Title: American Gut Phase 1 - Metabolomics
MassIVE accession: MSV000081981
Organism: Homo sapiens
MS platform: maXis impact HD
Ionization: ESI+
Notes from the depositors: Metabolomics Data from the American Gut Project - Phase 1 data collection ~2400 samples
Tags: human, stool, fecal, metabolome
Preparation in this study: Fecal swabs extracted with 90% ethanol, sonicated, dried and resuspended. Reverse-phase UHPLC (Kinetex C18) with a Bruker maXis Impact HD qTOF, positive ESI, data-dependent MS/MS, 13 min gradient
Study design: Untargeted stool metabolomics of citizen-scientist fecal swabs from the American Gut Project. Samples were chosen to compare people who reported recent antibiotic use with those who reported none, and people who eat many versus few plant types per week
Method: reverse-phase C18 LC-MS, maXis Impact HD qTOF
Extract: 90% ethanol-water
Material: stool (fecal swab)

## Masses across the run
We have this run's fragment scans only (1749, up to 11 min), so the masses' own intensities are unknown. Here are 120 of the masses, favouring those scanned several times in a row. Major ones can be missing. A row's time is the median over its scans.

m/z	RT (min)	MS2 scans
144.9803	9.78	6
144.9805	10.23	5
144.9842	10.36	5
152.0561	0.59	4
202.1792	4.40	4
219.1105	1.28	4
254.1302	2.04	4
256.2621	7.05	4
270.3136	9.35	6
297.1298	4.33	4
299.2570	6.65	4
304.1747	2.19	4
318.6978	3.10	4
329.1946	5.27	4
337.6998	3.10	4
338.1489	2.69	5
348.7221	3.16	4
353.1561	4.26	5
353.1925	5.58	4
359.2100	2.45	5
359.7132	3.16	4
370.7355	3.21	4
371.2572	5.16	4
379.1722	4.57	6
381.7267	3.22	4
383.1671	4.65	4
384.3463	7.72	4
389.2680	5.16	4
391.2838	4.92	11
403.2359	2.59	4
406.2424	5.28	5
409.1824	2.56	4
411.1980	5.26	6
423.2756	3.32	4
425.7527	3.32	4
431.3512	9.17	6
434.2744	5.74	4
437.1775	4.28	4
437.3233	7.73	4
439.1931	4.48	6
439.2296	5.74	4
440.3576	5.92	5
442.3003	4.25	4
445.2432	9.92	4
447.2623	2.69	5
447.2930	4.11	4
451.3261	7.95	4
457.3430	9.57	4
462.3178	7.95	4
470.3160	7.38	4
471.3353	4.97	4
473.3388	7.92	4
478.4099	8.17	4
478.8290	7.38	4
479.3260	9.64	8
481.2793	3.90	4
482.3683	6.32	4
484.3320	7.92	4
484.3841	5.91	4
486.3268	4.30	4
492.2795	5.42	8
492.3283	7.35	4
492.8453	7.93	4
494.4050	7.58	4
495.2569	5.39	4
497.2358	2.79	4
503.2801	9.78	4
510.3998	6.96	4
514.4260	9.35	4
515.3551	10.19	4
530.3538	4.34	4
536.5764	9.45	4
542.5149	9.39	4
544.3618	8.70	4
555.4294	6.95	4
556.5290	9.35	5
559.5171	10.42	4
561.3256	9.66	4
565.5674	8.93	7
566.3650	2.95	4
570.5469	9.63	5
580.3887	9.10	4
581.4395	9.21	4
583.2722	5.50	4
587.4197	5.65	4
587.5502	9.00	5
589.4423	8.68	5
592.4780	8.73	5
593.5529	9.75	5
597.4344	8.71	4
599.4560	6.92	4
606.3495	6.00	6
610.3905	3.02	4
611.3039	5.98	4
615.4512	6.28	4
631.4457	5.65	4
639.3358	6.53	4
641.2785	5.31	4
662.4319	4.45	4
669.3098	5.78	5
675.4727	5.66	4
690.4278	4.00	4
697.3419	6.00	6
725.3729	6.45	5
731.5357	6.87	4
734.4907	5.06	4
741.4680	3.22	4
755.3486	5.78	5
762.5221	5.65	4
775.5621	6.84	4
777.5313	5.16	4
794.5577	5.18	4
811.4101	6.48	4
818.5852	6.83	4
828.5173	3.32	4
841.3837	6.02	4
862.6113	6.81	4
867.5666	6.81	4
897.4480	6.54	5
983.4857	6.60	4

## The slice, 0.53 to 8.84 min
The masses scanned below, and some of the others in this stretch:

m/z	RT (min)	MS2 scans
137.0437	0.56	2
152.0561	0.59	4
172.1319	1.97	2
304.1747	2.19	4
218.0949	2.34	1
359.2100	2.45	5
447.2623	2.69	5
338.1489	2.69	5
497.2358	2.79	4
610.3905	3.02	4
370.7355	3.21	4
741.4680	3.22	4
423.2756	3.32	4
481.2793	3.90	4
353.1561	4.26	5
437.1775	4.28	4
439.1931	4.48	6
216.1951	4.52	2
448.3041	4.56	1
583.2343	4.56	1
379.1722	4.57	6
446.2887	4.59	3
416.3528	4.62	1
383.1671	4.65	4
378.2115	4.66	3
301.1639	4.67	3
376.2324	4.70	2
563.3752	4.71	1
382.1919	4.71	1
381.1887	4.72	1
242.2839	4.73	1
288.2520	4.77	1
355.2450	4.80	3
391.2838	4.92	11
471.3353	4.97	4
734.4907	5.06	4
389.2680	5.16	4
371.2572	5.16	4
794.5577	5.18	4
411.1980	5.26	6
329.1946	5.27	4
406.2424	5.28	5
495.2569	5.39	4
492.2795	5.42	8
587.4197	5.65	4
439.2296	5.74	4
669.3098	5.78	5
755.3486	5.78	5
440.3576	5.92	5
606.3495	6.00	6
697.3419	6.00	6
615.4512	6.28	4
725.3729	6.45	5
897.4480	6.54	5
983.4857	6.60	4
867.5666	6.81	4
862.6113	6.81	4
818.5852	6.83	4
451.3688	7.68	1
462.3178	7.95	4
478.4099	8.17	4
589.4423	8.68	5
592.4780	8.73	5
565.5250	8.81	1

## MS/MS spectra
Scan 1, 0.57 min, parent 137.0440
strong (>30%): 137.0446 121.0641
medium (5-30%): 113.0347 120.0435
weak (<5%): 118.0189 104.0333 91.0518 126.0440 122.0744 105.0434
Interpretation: Ion formula probably C4H9O5+. This scan alone may not settle the call.

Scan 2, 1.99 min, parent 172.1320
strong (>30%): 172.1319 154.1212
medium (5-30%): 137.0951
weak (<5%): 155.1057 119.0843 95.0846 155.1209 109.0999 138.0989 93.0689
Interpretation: The ion is C9H18NO2+. This scan alone may not settle the call.

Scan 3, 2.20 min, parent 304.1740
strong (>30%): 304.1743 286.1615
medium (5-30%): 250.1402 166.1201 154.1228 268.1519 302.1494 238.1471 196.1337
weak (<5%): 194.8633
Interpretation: Ion formula probably C14H26NO6+. This scan alone may not settle the call.

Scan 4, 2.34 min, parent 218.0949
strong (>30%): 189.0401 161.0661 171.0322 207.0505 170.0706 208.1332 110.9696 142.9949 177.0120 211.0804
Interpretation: No confident match or formula.

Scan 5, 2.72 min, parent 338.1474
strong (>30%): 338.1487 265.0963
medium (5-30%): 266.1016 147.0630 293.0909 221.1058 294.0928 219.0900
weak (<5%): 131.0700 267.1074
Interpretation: [M+H]+ of C19H19N3O3, probably Zolpidem carboxylic acid, Cc1ccc2nc(-c3ccc(C(=O)O)cc3)c(CC(=O)N(C)C)n2c1. Class: Azoles. This scan alone may not settle the call.
Possible structures for C19H19N3O3 [M+H]+ (probability): 80% Zolpidem carboxylic acid, Cc1ccc2nc(-c3ccc(C(=O)O)cc3)c(CC(=O)N(C)C)n2c1 | 8% Cc1ccc(-c2nc3ccc(C(=O)O)cn3c2CC(=O)N(C)C)cc1 | 12% something else

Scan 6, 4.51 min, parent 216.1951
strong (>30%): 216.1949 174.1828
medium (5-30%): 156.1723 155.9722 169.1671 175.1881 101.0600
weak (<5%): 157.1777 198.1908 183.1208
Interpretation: The ion is C12H26NO2+. This scan alone may not settle the call.

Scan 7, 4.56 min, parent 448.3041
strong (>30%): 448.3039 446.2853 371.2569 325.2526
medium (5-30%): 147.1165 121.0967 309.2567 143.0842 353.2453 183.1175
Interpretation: Assigned product ions: 371.2569 C24H35O3+, 325.2526 C23H33O+. Ion formula probably C26H42NO5+. Class: Steroids and steroid derivatives.
Possible structures for C26H38O5 [M+NH4]+ (probability): 7% Edogestrone, CC(=O)OC1(C(C)=O)CCC2C3CC(C)=C4CC5(CCC4(C)C3CCC21C)OCCO5 | 4% CC(=O)OC1CCC2(C)C(C1)CC(OC(C)=O)C1C3CC=C(C(C)C=O)C3(C)CCC12 | 89% something else

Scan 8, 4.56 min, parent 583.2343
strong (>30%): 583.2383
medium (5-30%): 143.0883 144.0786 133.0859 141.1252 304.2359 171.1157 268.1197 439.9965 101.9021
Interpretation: Ion formula probably C26H40NaO13+. This scan alone may not settle the call.

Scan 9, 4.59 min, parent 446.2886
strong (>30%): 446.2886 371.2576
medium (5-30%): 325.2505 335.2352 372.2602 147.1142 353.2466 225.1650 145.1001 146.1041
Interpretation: Fragments: 371.2576 C24H35O3+, 353.2466 C24H33O2+, 335.2352 C24H31O+, 325.2505 C23H33O+. Ion formula probably C26H40NO5+.

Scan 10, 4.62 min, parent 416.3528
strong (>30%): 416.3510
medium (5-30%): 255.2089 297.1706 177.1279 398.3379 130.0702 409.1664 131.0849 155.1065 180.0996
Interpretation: Peaks explained: 255.2089 C19H27+, 177.1279 C12H17O+, 155.1065 C9H15O2+, 131.0849 C10H11+. The ion is C27H46NO2+.

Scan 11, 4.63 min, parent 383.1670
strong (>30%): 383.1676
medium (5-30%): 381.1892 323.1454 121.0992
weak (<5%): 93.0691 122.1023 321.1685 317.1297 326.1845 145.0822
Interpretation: Ion formula probably C17H28NaO8+. This scan alone may not settle the call.

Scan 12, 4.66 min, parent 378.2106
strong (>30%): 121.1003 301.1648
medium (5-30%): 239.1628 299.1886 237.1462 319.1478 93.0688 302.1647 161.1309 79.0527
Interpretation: The ion is C17H32NO8+. This scan alone may not settle the call.

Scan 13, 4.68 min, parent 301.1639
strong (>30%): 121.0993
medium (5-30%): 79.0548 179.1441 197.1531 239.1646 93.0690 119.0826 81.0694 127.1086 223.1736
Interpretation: Ion formula probably C15H25O6+. Much of the strong signal is not assigned to this ion.

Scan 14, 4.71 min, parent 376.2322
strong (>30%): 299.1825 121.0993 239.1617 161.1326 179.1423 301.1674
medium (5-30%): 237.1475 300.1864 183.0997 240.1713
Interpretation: The ion is C18H34NO7+. This scan alone may not settle the call.

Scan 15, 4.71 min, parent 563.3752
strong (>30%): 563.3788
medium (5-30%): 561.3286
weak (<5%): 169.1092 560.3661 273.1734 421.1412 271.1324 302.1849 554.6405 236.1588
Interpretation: Ion formula probably C27H56NaO10+. This ion alone may not settle the call.

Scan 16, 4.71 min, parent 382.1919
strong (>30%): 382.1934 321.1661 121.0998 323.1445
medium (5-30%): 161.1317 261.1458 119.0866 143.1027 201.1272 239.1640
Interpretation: Ion formula probably C18H30NaO7+. The selected precursor is its M+1 isotope peak.

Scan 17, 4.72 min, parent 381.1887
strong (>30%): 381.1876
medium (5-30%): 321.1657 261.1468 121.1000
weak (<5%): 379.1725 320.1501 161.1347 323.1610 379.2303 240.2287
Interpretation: Ion formula probably C18H30NaO7+.

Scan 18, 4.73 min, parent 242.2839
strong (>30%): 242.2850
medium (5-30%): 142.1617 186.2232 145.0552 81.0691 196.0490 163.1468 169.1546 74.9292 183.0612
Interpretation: Ion formula probably C16H36N+.

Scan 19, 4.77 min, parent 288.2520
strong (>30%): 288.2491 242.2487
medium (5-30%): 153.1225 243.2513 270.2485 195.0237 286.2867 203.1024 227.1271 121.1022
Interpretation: No confident match or formula.

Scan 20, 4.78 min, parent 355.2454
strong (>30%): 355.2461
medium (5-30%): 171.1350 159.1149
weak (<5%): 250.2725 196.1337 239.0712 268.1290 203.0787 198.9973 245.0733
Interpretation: Ion formula probably C18H36NaO5+. This ion alone may not settle the call.

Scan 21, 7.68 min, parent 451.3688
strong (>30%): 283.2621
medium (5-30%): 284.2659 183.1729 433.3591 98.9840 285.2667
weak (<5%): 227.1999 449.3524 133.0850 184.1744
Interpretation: Tentative formulas, best first: C28H52O2P+ 0.17.

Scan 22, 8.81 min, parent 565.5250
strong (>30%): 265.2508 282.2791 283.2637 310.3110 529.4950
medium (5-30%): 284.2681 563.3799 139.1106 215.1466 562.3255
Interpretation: The ion at 283.2637 would be the monomer if this is a proton-bound dimer.

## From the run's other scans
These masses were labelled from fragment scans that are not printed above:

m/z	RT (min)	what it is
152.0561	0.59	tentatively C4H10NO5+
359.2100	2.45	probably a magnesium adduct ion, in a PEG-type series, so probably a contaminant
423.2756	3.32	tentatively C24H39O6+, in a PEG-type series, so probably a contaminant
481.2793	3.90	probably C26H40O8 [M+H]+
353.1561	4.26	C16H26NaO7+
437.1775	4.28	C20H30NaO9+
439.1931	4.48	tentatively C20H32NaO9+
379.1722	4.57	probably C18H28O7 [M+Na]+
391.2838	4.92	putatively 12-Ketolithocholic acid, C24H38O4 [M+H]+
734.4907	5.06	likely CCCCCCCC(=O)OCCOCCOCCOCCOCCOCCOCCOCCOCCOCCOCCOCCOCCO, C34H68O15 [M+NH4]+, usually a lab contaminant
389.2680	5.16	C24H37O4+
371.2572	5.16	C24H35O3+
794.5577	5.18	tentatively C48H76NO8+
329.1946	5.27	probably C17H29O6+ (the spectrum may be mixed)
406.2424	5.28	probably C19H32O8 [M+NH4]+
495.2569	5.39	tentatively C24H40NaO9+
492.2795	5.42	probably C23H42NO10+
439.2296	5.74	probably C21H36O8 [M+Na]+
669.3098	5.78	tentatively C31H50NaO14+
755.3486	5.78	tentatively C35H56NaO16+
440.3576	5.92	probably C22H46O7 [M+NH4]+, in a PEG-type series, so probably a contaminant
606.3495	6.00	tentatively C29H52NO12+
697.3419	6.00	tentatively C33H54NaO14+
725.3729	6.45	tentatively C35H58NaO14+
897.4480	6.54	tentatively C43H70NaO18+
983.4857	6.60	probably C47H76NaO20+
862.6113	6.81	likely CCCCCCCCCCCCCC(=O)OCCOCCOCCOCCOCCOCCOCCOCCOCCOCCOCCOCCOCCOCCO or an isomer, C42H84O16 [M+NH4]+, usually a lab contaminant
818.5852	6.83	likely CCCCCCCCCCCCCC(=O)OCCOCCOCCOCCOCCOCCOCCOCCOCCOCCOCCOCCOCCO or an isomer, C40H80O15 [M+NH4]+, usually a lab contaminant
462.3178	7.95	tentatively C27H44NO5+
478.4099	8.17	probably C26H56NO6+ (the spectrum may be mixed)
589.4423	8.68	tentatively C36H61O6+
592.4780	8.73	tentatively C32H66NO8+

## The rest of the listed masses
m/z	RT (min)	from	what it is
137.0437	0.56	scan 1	tentatively C4H9O5+
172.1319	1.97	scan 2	probably C9H18NO2+
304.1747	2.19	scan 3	tentatively C14H26NO6+
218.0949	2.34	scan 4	unlabelled
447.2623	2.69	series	likely a PEG-type polymer or detergent, one of a series with steps of C2H4O
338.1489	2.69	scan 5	likely Zolpidem carboxylic acid, C19H19N3O3 [M+H]+
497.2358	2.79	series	likely a PEG-type polymer or detergent, one of a series with steps of C2H4O
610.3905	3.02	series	likely a PEG-type polymer or detergent, one of a series with steps of C2H4O
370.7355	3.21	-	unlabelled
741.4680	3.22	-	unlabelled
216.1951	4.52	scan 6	probably C12H26NO2+
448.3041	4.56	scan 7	tentatively C26H42NO5+
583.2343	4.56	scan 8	tentatively C26H40NaO13+
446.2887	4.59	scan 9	tentatively C26H40NO5+
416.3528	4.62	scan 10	probably C27H46NO2+
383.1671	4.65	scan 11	tentatively C17H28NaO8+
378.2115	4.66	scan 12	probably C17H32NO8+
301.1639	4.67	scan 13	tentatively C15H25O6+ (the spectrum may be mixed)
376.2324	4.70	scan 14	probably C18H34NO7+
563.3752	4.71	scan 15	tentatively C27H56NaO10+
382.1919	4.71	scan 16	perhaps an isotope peak of C18H30NaO7+
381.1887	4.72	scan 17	tentatively C18H30NaO7+
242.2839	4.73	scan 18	tentatively C16H36N+
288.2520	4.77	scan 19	unlabelled
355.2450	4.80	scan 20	tentatively C18H36NaO5+
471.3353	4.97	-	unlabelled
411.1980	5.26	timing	probably [M+Na]+ of the molecule that gives 406.2424 (C19H32O8)
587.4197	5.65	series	likely a PEG-type polymer or detergent, one of a series with steps of C2H4O
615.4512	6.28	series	likely a PEG-type polymer or detergent, one of a series with steps of C2H4O
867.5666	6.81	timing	probably [M+Na]+ of the molecule that gives 862.6113 (C42H84O16), usually a lab contaminant
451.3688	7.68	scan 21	unlabelled
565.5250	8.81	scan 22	unlabelled

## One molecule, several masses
- At 5.28 min, 2 masses probably come from one molecule, C19H32O8: 406.2424 [M+NH4]+ and 411.1980 [M+Na]+.
- At 6.81 min, 2 masses probably come from one molecule, likely CCCCCCCCCCCCCC(=O)OCCOCCOCCOCCOCCOCCOCCOCCOCCOCCOCCOCCOCCOCCO or an isomer (C42H84O16), usually a lab contaminant: 862.6113 [M+NH4]+ and 867.5666 [M+Na]+.